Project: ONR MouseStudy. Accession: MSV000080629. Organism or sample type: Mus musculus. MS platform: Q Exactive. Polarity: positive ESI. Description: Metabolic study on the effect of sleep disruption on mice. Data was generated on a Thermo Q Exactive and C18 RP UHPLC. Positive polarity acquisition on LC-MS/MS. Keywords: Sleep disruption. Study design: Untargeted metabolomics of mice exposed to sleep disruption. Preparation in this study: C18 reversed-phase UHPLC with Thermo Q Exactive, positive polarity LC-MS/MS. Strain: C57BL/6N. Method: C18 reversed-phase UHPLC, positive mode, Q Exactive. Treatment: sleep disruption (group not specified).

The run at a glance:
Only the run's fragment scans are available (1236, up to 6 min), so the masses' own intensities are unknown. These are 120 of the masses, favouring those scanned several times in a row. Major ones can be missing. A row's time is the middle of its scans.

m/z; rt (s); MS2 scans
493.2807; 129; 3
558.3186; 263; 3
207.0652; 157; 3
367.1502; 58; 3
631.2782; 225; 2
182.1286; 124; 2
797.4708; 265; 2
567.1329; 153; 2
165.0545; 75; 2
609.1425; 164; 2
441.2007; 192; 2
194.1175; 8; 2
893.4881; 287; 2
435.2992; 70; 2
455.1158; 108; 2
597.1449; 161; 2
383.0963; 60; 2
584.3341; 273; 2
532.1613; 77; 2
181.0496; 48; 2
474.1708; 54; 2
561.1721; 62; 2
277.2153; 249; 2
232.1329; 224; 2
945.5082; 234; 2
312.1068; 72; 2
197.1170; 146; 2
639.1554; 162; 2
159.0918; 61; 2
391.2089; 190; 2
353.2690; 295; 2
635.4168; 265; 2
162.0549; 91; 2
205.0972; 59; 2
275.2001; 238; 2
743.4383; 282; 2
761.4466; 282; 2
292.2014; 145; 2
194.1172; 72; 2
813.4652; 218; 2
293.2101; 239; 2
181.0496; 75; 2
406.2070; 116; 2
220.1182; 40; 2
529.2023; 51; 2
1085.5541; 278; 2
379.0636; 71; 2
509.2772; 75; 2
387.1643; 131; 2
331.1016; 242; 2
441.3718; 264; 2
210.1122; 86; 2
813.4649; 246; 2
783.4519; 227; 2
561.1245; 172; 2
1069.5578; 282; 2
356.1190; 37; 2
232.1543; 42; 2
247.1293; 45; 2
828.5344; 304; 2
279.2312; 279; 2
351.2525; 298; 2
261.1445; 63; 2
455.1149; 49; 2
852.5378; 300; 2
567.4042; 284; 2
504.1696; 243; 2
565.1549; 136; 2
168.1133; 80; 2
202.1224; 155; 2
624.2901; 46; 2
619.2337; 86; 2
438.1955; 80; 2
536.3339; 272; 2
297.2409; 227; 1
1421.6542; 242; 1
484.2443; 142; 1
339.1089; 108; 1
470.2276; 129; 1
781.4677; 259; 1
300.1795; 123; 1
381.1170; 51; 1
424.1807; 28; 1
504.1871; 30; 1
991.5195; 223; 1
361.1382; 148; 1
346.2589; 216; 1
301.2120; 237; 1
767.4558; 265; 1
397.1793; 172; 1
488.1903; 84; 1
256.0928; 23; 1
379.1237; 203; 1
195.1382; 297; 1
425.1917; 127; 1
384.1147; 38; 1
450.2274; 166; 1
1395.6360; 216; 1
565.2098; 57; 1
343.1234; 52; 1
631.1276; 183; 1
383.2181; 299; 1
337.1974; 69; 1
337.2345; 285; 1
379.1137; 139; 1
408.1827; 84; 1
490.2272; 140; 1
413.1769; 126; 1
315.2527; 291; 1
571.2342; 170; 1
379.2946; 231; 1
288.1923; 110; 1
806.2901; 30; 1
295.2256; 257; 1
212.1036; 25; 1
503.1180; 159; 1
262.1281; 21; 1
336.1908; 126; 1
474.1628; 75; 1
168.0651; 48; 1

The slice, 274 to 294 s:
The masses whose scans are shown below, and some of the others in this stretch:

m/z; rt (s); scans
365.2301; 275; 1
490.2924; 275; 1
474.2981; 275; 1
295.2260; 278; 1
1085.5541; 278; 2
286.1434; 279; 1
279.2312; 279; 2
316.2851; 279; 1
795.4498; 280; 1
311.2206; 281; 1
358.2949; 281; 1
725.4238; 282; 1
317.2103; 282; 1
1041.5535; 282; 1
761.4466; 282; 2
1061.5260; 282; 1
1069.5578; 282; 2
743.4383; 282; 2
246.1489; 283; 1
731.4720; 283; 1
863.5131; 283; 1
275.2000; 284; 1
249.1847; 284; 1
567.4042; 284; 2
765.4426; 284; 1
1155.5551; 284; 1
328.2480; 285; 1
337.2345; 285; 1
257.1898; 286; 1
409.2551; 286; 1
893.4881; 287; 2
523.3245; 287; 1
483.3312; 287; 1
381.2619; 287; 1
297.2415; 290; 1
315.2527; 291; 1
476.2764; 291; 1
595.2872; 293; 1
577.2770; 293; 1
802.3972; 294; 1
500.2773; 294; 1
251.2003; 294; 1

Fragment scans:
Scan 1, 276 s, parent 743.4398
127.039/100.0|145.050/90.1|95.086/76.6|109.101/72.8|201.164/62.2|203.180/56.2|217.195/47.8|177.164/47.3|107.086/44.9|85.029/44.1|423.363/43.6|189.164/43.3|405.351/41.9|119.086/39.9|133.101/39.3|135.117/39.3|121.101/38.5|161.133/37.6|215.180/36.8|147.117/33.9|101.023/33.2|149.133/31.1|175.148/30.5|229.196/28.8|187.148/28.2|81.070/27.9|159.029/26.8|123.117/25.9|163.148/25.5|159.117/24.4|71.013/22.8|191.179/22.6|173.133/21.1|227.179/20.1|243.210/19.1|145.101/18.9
Small ions: 173.133 C13H17+, 163.148 C12H19+, 161.133 C12H17+, 159.117 C12H15+, 149.133 C11H17+, 147.117 C11H15+, 145.101 C11H13+, 135.117 C10H15+, 133.101 C10H13+, 127.039 C6H7O3+, 123.117 C9H15+, 121.101 C9H13+, 119.086 C9H11+, 109.101 C8H13+, 107.086 C8H11+, 101.023 C4H5O3+, 95.086 C7H11+, 85.029 C4H5O2+, 81.070 C6H9+, 71.013 C3H3O2+. Ranked ion formulas (unconfirmed): C42H63O11+, score 0.09.

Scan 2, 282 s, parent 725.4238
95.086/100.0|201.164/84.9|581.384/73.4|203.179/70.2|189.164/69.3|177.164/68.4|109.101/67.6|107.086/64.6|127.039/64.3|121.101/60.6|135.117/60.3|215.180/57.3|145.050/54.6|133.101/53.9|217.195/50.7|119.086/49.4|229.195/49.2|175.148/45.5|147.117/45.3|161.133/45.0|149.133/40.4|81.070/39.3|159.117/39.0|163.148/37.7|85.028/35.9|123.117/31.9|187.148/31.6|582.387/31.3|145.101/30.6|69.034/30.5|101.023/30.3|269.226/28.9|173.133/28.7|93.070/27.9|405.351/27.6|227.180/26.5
Small ions: 173.133 C13H17+, 163.148 C12H19+, 161.133 C12H17+, 159.117 C12H15+, 149.133 C11H17+, 147.117 C11H15+, 145.101 C11H13+, 135.117 C10H15+, 133.101 C10H13+, 123.117 C9H15+, 121.101 C9H13+, 119.086 C9H11+, 109.101 C8H13+, 107.086 C8H11+, 101.023 C4H5O3+, 95.086 C7H11+, 93.070 C7H9+, 85.028 C4H5O2+, 81.070 C6H9+, 69.034 C4H5O+. Ranked ion formulas (unconfirmed): C42H61O10+, score 0.43.

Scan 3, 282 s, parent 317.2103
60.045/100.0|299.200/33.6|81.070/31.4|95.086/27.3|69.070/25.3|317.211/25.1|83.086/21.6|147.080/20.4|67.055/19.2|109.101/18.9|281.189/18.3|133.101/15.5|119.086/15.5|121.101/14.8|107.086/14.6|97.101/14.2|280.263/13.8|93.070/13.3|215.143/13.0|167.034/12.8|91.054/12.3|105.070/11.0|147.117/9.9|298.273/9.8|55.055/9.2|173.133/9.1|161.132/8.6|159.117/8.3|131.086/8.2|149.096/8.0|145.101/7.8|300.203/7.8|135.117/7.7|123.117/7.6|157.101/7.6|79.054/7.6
The ion is C20H29O3+. This scan alone may not settle the call.
Candidates, with the chance of each: PGI2, CCCCCC(O)C=CC1C(O)CC2OC(=CCCCC(=O)O)CC21 as [M+H-2H2O]+, p=0.16; hydroxyretinoate, CC(C=CC1=C(C)C(O)CCC1(C)C)=CC=CC(C)=CC(=O)O as [M+H]+, p=0.03; none of these, p=0.81
Peak formulas, by exact mass: 55.055 = C4H7+; 67.055 = C5H7+; 69.070 = C5H9+; 79.054 = C6H7+; 81.070 = C6H9+; 83.086 = C6H11+; 91.054 = C7H7+; 93.070 = C7H9+; 95.086 = C7H11+; 97.101 = C7H13+; 105.070 = C8H9+; 107.086 = C8H11+; 109.101 = C8H13+; 119.086 = C9H11+; 121.101 = C9H13+; 123.117 = C9H15+; 131.086 = C10H11+; 133.101 = C10H13+; 135.117 = C10H15+; 145.101 = C11H13+; 147.080 = C10H11O+; 147.117 = C11H15+; 149.096 = C10H13O+; 157.101 = C12H13+; 159.117 = C12H15+; 161.132 = C12H17+; 173.133 = C13H17+; 215.143 = C15H19O+; 281.189 = C20H25O+; 299.200 = C20H27O2+; 317.211 = C20H29O3+ (precursor)

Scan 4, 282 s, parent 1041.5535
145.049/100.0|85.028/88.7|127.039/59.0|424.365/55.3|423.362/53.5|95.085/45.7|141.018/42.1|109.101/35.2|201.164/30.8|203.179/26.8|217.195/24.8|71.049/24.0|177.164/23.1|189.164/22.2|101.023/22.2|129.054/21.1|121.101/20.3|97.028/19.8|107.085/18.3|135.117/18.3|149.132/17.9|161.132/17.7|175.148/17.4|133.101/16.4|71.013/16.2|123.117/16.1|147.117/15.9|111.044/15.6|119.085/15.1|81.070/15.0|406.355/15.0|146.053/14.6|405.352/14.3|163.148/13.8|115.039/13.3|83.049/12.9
Small ions: 163.148 C12H19+, 161.132 C12H17+, 149.132 C11H17+, 147.117 C11H15+, 135.117 C10H15+, 133.101 C10H13+, 123.117 C9H15+, 121.101 C9H13+, 119.085 C9H11+, 115.039 C5H7O3+, 109.101 C8H13+, 107.085 C8H11+, 101.023 C4H5O3+, 95.085 C7H11+, 85.028 C4H5O2+, 83.049 C5H7O+, 81.070 C6H9+, 71.049 C4H7O+, 71.013 C3H3O2+.

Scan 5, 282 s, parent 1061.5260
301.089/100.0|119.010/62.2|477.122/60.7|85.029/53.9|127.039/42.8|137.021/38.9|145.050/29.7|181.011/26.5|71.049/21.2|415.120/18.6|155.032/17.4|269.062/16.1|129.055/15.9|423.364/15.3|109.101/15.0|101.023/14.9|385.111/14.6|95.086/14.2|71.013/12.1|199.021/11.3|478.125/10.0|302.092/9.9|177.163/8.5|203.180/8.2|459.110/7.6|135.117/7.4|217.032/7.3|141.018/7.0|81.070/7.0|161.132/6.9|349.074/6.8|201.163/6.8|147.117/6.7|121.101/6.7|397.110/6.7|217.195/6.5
Tentatively 3-Rha(1-2)Ara(1-2)GluA-22-DDMP Soyasaponenol B (NMR), CC1=C(O)C(=O)CC(OC2CC(C)(C)CC3C4=CCC5C6(C)CCC(OC7OC(C(=O)O)C(O)C(O)C7OC7OCC(O)C(O)C7OC7OC(C)C(O)C(O)C7O)C(C)(CO)C6CCC5(C)C4(C)CCC23C)O1 or a related isomer (C53H82O20, [M+Na]+). Class: Organooxygen compounds.
Peak formulas, by exact mass: 71.013 = C3H3O2+; 71.049 = C4H7O+; 81.070 = C6H9+; 85.029 = C4H5O2+; 95.086 = C7H11+; 101.023 = C4H5O3+; 109.101 = C8H13+; 119.010 = C5H4NaO2+; 121.101 = C9H13+; 127.039 = C6H7O3+; 129.055 = C6H9O3+; 135.117 = C10H15+; 137.021 = C5H6NaO3+; 141.018 = C6H5O4+; 145.050 = C6H9O4+; 147.117 = C11H15+; 155.032 = C5H8NaO4+; 161.132 = C12H17+; 177.163 = C13H21+; 181.011 = C6H6NaO5+; 199.021 = C6H8NaO6+; 201.163 = C15H21+; 203.180 = C15H23+; 217.032 = C6H10NaO7+; 217.195 = C16H25+; 269.062 = C10H14NaO7+; 301.089 = C11H18NaO8+; 349.074 = C11H18NaO11+; 397.110 = C16H22NaO10+; 415.120 = C16H24NaO11+; 423.364 = C30H47O+; 459.110 = C17H24NaO13+

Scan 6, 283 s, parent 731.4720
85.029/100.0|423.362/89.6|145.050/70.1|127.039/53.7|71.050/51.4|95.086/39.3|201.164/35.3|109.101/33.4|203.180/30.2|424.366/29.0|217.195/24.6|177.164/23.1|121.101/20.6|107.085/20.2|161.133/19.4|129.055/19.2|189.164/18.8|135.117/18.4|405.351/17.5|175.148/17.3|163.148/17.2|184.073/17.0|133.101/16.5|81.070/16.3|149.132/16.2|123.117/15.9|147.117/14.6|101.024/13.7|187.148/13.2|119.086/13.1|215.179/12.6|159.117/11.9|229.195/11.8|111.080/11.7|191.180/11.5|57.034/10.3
Ion formula probably C42H67O10+.
Peak formulas, by exact mass: 57.034 = C3H5O+; 71.050 = C4H7O+; 81.070 = C6H9+; 85.029 = C4H5O2+; 95.086 = C7H11+; 101.024 = C4H5O3+; 107.085 = C8H11+; 109.101 = C8H13+; 111.080 = C7H11O+; 119.086 = C9H11+; 121.101 = C9H13+; 123.117 = C9H15+; 127.039 = C6H7O3+; 129.055 = C6H9O3+; 133.101 = C10H13+; 135.117 = C10H15+; 145.050 = C6H9O4+; 147.117 = C11H15+; 149.132 = C11H17+; 159.117 = C12H15+; 161.133 = C12H17+; 163.148 = C12H19+; 175.148 = C13H19+; 177.164 = C13H21+; 187.148 = C14H19+; 189.164 = C14H21+; 191.180 = C14H23+; 201.164 = C15H21+; 203.180 = C15H23+; 215.179 = C16H23+; 217.195 = C16H25+; 229.195 = C17H25+; 405.351 = C30H45+; 423.362 = C30H47O+

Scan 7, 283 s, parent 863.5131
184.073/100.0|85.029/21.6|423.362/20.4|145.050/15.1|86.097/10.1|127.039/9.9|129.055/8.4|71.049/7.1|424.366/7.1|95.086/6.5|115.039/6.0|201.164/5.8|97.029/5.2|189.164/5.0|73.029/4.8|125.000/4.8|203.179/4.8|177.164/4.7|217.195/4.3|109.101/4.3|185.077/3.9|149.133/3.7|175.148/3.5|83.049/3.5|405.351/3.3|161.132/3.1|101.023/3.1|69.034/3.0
Small ions: 115.039 C5H7O3+, 97.029 C5H5O2+, 95.086 C7H11+, 86.097 C5H12N+, 85.029 C4H5O2+, 71.049 C4H7O+.

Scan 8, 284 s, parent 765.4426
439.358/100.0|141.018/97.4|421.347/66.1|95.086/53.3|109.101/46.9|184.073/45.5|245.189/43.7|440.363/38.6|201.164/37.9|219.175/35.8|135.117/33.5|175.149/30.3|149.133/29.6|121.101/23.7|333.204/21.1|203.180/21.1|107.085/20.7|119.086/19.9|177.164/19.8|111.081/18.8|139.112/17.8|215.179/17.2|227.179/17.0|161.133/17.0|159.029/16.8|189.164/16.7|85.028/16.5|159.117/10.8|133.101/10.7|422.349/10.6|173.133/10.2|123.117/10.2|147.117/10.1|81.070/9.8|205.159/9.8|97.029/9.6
Small ions: 173.133 C13H17+, 161.133 C12H17+, 159.117 C12H15+, 149.133 C11H17+, 147.117 C11H15+, 135.117 C10H15+, 133.101 C10H13+, 123.117 C9H15+, 121.101 C9H13+, 119.086 C9H11+, 111.081 C7H11O+, 109.101 C8H13+, 107.085 C8H11+, 97.029 C5H5O2+, 95.086 C7H11+, 85.028 C4H5O2+, 81.070 C6H9+. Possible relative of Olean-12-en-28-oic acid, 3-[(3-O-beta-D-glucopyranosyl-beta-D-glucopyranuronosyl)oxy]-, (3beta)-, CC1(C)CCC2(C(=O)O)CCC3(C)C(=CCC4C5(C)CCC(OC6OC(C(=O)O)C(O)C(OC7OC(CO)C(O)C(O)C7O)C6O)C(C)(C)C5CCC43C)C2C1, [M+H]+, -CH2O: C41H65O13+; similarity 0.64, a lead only.

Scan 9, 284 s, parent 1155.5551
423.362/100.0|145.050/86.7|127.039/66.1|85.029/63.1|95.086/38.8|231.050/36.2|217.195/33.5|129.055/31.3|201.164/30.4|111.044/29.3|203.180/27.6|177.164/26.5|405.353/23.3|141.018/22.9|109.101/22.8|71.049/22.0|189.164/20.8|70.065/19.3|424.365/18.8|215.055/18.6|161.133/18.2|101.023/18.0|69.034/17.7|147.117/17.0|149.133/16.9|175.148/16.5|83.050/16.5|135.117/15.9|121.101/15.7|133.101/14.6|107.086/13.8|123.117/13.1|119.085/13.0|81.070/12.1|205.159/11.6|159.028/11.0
Small ions: 161.133 C12H17+, 149.133 C11H17+, 147.117 C11H15+, 135.117 C10H15+, 133.101 C10H13+, 129.055 C6H9O3+, 123.117 C9H15+, 121.101 C9H13+, 119.085 C9H11+, 109.101 C8H13+, 107.086 C8H11+, 101.023 C4H5O3+, 95.086 C7H11+, 85.029 C4H5O2+, 83.050 C5H7O+, 81.070 C6H9+, 71.049 C4H7O+, 70.065 C4H8N+, 69.034 C4H5O+. Often a marker: 70.065 (proline immonium); isomers are possible.

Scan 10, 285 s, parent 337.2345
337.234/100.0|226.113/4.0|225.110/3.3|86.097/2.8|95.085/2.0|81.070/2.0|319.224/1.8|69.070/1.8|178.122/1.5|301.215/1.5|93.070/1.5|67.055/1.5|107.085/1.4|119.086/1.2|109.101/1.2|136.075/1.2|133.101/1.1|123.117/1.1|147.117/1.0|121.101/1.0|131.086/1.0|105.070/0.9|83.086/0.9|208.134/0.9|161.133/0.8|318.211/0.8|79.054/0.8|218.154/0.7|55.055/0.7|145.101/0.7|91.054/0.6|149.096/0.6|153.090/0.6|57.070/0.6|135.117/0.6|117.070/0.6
Losses from the precursor: H2O to 319.224. Small ions: 135.117 C10H15+, 133.101 C10H13+, 131.086 C10H11+, 123.117 C9H15+, 121.101 C9H13+, 119.086 C9H11+, 117.070 C9H9+, 109.101 C8H13+, 107.085 C8H11+, 105.070 C8H9+, 95.085 C7H11+, 93.070 C7H9+, 91.054 C7H7+, 86.097 C5H12N+, 83.086 C6H11+, 81.070 C6H9+, 79.054 C6H7+, 69.070 C5H9+, 67.055 C5H7+, 57.070 C4H9+, 55.055 C4H7+. Often a marker: 91.054 (benzyl or tropylium), 86.097 (leucine or isoleucine immonium); isomers are possible.

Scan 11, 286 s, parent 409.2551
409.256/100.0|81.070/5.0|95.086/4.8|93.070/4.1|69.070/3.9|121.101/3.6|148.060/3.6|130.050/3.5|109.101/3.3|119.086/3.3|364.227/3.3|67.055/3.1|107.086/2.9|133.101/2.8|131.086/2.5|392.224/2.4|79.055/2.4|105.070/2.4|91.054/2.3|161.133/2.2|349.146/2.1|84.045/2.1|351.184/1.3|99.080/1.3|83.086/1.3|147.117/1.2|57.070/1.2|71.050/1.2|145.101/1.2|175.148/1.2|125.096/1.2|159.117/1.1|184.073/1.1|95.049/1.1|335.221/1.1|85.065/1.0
Small ions: 161.133 C12H17+, 159.117 C12H15+, 147.117 C11H15+, 145.101 C11H13+, 133.101 C10H13+, 131.086 C10H11+, 130.050 C5H8NO3+, 121.101 C9H13+, 119.086 C9H11+, 109.101 C8H13+, 107.086 C8H11+, 105.070 C8H9+, 95.086 C7H11+, 95.049 C6H7O+, 93.070 C7H9+, 91.054 C7H7+, 85.065 C5H9O+, 84.045 C4H6NO+, 83.086 C6H11+, 81.070 C6H9+, 79.055 C6H7+, 71.050 C4H7O+, 69.070 C5H9+, 67.055 C5H7+, 57.070 C4H9+. Often a marker: 91.054 (benzyl or tropylium), 84.045 (glutamate or glutamine fragment); isomers are possible.

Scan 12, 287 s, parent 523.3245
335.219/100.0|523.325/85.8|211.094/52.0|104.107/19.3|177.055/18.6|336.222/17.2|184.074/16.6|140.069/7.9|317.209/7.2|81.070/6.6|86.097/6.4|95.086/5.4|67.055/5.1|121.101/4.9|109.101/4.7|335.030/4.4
Ion formula probably C27H48NaO8+. This scan alone may not settle the call.
Peak formulas, by exact mass: 67.055 = C5H7+; 81.070 = C6H9+; 95.086 = C7H11+; 109.101 = C8H13+; 121.101 = C9H13+; 177.055 = C10H9O3+; 211.094 = C9H16NaO4+; 317.209 = C18H30NaO3+; 335.219 = C18H32NaO4+; 523.325 = C27H48NaO8+ (precursor)

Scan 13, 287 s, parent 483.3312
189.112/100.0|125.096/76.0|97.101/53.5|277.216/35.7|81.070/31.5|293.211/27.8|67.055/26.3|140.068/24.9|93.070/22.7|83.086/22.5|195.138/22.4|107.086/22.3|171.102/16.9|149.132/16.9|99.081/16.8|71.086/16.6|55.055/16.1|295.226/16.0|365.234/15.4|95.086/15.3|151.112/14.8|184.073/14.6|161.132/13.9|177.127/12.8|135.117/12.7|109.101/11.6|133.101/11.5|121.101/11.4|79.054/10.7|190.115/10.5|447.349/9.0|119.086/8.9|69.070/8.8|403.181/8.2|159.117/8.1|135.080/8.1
Ion formula probably C27H47O7+. This spectrum alone may not be enough to confirm it.
Peak formulas, by exact mass: 55.055 = C4H7+; 67.055 = C5H7+; 69.070 = C5H9+; 71.086 = C5H11+; 79.054 = C6H7+; 81.070 = C6H9+; 83.086 = C6H11+; 93.070 = C7H9+; 95.086 = C7H11+; 97.101 = C7H13+; 99.081 = C6H11O+; 107.086 = C8H11+; 109.101 = C8H13+; 119.086 = C9H11+; 121.101 = C9H13+; 125.096 = C8H13O+; 133.101 = C10H13+; 135.080 = C9H11O+; 135.117 = C10H15+; 149.132 = C11H17+; 151.112 = C10H15O+; 159.117 = C12H15+; 161.132 = C12H17+; 171.102 = C9H15O3+; 177.127 = C12H17O+; 189.112 = C9H17O4+; 195.138 = C12H19O2+; 277.216 = C18H29O2+; 293.211 = C18H29O3+; 295.226 = C18H31O3+; 365.234 = C21H33O5+

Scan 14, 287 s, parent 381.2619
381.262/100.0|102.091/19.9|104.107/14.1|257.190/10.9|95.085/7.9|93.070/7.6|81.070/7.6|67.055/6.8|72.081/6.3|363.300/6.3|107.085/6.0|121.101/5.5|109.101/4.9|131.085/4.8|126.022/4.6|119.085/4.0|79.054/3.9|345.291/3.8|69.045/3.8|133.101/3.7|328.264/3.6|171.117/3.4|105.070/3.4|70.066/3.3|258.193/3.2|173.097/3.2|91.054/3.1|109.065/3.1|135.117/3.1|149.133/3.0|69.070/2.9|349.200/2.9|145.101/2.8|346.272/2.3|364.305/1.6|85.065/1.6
Small ions: 171.117 C13H15+, 149.133 C11H17+, 145.101 C11H13+, 135.117 C10H15+, 133.101 C10H13+, 131.085 C10H11+, 121.101 C9H13+, 119.085 C9H11+, 109.101 C8H13+, 107.085 C8H11+, 105.070 C8H9+, 104.107 C5H14NO+, 95.085 C7H11+, 93.070 C7H9+, 91.054 C7H7+, 85.065 C5H9O+, 81.070 C6H9+, 79.054 C6H7+, 72.081 C4H10N+, 70.066 C4H8N+, 69.070 C5H9+, 69.045 C3H5N2+, 67.055 C5H7+. Often a marker: 104.107 (choline), 91.054 (benzyl or tropylium), 70.066 (proline immonium); isomers are possible.

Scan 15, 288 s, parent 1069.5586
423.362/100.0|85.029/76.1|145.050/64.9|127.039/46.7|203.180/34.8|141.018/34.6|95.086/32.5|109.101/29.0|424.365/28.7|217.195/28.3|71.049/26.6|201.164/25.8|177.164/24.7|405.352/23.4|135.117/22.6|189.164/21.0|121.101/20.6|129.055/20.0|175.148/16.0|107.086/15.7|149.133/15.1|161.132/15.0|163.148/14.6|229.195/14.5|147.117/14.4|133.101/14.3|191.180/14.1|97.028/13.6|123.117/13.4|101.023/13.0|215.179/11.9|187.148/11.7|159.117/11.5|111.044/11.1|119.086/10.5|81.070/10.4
Likely Soyasaponin bg, CC1=C(O)C(=O)CC(OC2CC(C)(C)CC3C4=CCC5C6(C)CCC(OC7OC(C(=O)O)C(O)C(O)C7OC7OC(CO)C(O)C(O)C7OC7OC(C)C(O)C(O)C7O)C(C)(CO)C6CCC5(C)C4(C)CCC23C)O1 or a close isomer (C54H84O21, [M+H]+).
Candidates, with the chance of each: Soyasaponin bg, CC1=C(O)C(=O)CC(OC2CC(C)(C)CC3C4=CCC5C6(C)CCC(OC7OC(C(=O)O)C(O)C(O)C7OC7OC(CO)C(O)C(O)C7OC7OC(C)C(O)C(O)C7O)C(C)(CO)C6CCC5(C)C4(C)CCC23C)O1 as [M+H]+, p=0.21; Primulic acid, CC1OC(OC2C(OC3CCC4(C)C(CCC5(C)C4CC=C4C6CC(C)(C)CCC6(CO)C(O)CC45C)C3(C)C)OC(C(=O)O)C(OC3OC(COC4OC(CO)C(O)C(O)C4O)C(O)C(O)C3O)C2O)C(O)C(O)C1O as [M+H-2H2O]+, p=0.03; none of these, p=0.76
Peak formulas, by exact mass: 71.049 = C4H7O+; 81.070 = C6H9+; 85.029 = C4H5O2+; 95.086 = C7H11+; 97.028 = C5H5O2+; 101.023 = C4H5O3+; 107.086 = C8H11+; 109.101 = C8H13+; 111.044 = C6H7O2+; 119.086 = C9H11+; 121.101 = C9H13+; 123.117 = C9H15+; 127.039 = C6H7O3+; 129.055 = C6H9O3+; 133.101 = C10H13+; 135.117 = C10H15+; 141.018 = C6H5O4+; 145.050 = C6H9O4+; 147.117 = C11H15+; 149.133 = C11H17+; 159.117 = C12H15+; 161.132 = C12H17+; 163.148 = C12H19+; 175.148 = C13H19+; 177.164 = C13H21+; 187.148 = C14H19+; 189.164 = C14H21+; 191.180 = C14H23+; 201.164 = C15H21+; 203.180 = C15H23+; 215.179 = C16H23+; 217.195 = C16H25+; 229.195 = C17H25+; 405.352 = C30H45+; 423.362 = C30H47O+

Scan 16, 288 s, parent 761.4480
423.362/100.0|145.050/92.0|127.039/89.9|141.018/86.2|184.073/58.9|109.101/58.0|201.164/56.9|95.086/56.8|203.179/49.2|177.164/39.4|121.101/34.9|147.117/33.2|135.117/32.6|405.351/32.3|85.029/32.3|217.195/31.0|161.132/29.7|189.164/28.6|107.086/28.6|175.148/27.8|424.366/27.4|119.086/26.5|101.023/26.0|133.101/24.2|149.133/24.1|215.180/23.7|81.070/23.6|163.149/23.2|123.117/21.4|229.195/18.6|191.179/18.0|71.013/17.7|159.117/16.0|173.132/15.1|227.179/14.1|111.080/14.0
Small ions: 173.132 C13H17+, 163.149 C12H19+, 161.132 C12H17+, 159.117 C12H15+, 149.133 C11H17+, 147.117 C11H15+, 135.117 C10H15+, 133.101 C10H13+, 123.117 C9H15+, 121.101 C9H13+, 119.086 C9H11+, 109.101 C8H13+, 107.086 C8H11+, 101.023 C4H5O3+, 95.086 C7H11+, 85.029 C4H5O2+, 81.070 C6H9+, 71.013 C3H3O2+.

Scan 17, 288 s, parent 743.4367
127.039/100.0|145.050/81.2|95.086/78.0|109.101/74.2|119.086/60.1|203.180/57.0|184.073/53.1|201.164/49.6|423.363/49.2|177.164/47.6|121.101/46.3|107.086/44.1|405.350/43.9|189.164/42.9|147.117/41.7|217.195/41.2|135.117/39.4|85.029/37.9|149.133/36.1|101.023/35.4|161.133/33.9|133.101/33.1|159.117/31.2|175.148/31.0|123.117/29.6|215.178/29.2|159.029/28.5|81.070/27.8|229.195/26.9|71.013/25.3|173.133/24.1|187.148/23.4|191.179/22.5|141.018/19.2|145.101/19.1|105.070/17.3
Small ions: 173.133 C13H17+, 161.133 C12H17+, 159.117 C12H15+, 149.133 C11H17+, 147.117 C11H15+, 145.101 C11H13+, 135.117 C10H15+, 133.101 C10H13+, 123.117 C9H15+, 121.101 C9H13+, 119.086 C9H11+, 109.101 C8H13+, 107.086 C8H11+, 105.070 C8H9+, 101.023 C4H5O3+, 95.086 C7H11+, 85.029 C4H5O2+, 81.070 C6H9+, 71.013 C3H3O2+.

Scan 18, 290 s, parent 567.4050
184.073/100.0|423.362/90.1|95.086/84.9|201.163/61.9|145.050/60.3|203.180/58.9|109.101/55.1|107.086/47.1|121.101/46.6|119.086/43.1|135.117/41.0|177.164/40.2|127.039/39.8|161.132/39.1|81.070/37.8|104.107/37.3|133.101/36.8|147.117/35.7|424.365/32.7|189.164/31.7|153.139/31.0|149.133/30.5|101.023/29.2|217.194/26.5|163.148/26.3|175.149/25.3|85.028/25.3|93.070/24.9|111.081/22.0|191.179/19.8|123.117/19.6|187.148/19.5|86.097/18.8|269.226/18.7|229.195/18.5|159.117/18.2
Small ions: 163.148 C12H19+, 161.132 C12H17+, 159.117 C12H15+, 153.139 C9H17N2+, 149.133 C11H17+, 147.117 C11H15+, 135.117 C10H15+, 133.101 C10H13+, 127.039 C6H7O3+, 123.117 C9H15+, 121.101 C9H13+, 119.086 C9H11+, 111.081 C7H11O+, 109.101 C8H13+, 107.086 C8H11+, 104.107 C5H14NO+, 101.023 C4H5O3+, 95.086 C7H11+, 93.070 C7H9+, 86.097 C5H12N+, 85.028 C4H5O2+, 81.070 C6H9+. Often a marker: 104.107 (choline); isomers are possible.

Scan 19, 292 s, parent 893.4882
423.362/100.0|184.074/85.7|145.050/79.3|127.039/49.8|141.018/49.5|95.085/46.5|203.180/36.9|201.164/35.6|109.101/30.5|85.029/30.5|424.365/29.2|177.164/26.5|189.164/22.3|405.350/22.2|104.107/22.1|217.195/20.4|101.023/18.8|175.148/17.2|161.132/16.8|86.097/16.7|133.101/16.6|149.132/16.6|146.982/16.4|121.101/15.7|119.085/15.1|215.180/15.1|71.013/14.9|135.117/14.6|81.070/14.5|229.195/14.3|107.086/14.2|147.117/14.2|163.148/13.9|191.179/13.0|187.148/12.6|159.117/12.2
Small ions: 163.148 C12H19+, 161.132 C12H17+, 159.117 C12H15+, 149.132 C11H17+, 147.117 C11H15+, 135.117 C10H15+, 133.101 C10H13+, 127.039 C6H7O3+, 121.101 C9H13+, 119.085 C9H11+, 109.101 C8H13+, 107.086 C8H11+, 104.107 C5H14NO+, 101.023 C4H5O3+, 95.085 C7H11+, 86.097 C5H12N+, 85.029 C4H5O2+, 81.070 C6H9+, 71.013 C3H3O2+. Often a marker: 104.107 (choline); isomers are possible.

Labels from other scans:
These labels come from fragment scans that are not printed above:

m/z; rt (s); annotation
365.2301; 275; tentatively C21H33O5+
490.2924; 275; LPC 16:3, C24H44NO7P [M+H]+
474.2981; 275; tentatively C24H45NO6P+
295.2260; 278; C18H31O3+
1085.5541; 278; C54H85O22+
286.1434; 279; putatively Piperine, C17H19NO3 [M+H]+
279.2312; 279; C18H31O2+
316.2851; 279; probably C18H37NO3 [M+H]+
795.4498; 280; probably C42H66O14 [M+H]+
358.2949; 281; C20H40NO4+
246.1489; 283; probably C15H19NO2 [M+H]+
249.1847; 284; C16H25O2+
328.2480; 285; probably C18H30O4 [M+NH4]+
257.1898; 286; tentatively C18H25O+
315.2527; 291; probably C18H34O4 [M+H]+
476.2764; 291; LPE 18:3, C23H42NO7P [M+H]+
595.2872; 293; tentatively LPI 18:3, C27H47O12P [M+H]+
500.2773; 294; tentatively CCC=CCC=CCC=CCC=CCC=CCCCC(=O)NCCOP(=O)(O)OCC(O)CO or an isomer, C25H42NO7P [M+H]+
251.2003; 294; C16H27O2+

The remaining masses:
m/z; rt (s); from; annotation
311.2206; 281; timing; probably [M+H]+ of the molecule that gives 328.2480 (C18H30O4)
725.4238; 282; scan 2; unassigned
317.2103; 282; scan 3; probably C20H29O3+
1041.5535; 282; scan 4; unassigned
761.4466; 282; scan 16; unassigned
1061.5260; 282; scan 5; tentatively 3-Rha(1-2)Ara(1-2)GluA-22-DDMP Soyasaponenol B (NMR) or an isomer, C53H82O20 [M+Na]+
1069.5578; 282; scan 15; likely Soyasaponin bg or an isomer, C54H84O21 [M+H]+
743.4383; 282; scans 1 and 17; unassigned
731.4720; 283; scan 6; tentatively C42H67O10+
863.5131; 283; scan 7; unassigned
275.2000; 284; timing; probably [M+H-2H2O]+ of the molecule that gives 328.2480 (C18H30O4)
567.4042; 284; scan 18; unassigned
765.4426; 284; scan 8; unassigned
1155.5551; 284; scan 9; unassigned
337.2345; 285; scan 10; unassigned
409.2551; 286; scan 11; unassigned
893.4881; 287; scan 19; unassigned
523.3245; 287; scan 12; tentatively C27H48NaO8+
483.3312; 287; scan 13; tentatively C27H47O7+
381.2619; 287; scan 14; unassigned
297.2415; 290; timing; probably [M+H-H2O]+ of the molecule that gives 315.2527 (C18H34O4)
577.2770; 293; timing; probably [M+H-H2O]+ of the molecule that gives 595.2872 (tentatively LPI 18:3)
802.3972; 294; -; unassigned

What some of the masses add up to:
- At 285 s, 3 masses probably come from one molecule, C18H30O4: 328.2480 [M+NH4]+, 311.2206 [M+H]+ and 275.2000 [M+H-2H2O]+.
- At 291 s, 2 masses probably come from one molecule, C18H34O4: 315.2527 [M+H]+ and 297.2415 [M+H-H2O]+.
- At 293 s, 2 masses probably come from one molecule, tentatively LPI 18:3 (C27H47O12P): 595.2872 [M+H]+ and 577.2770 [M+H-H2O]+.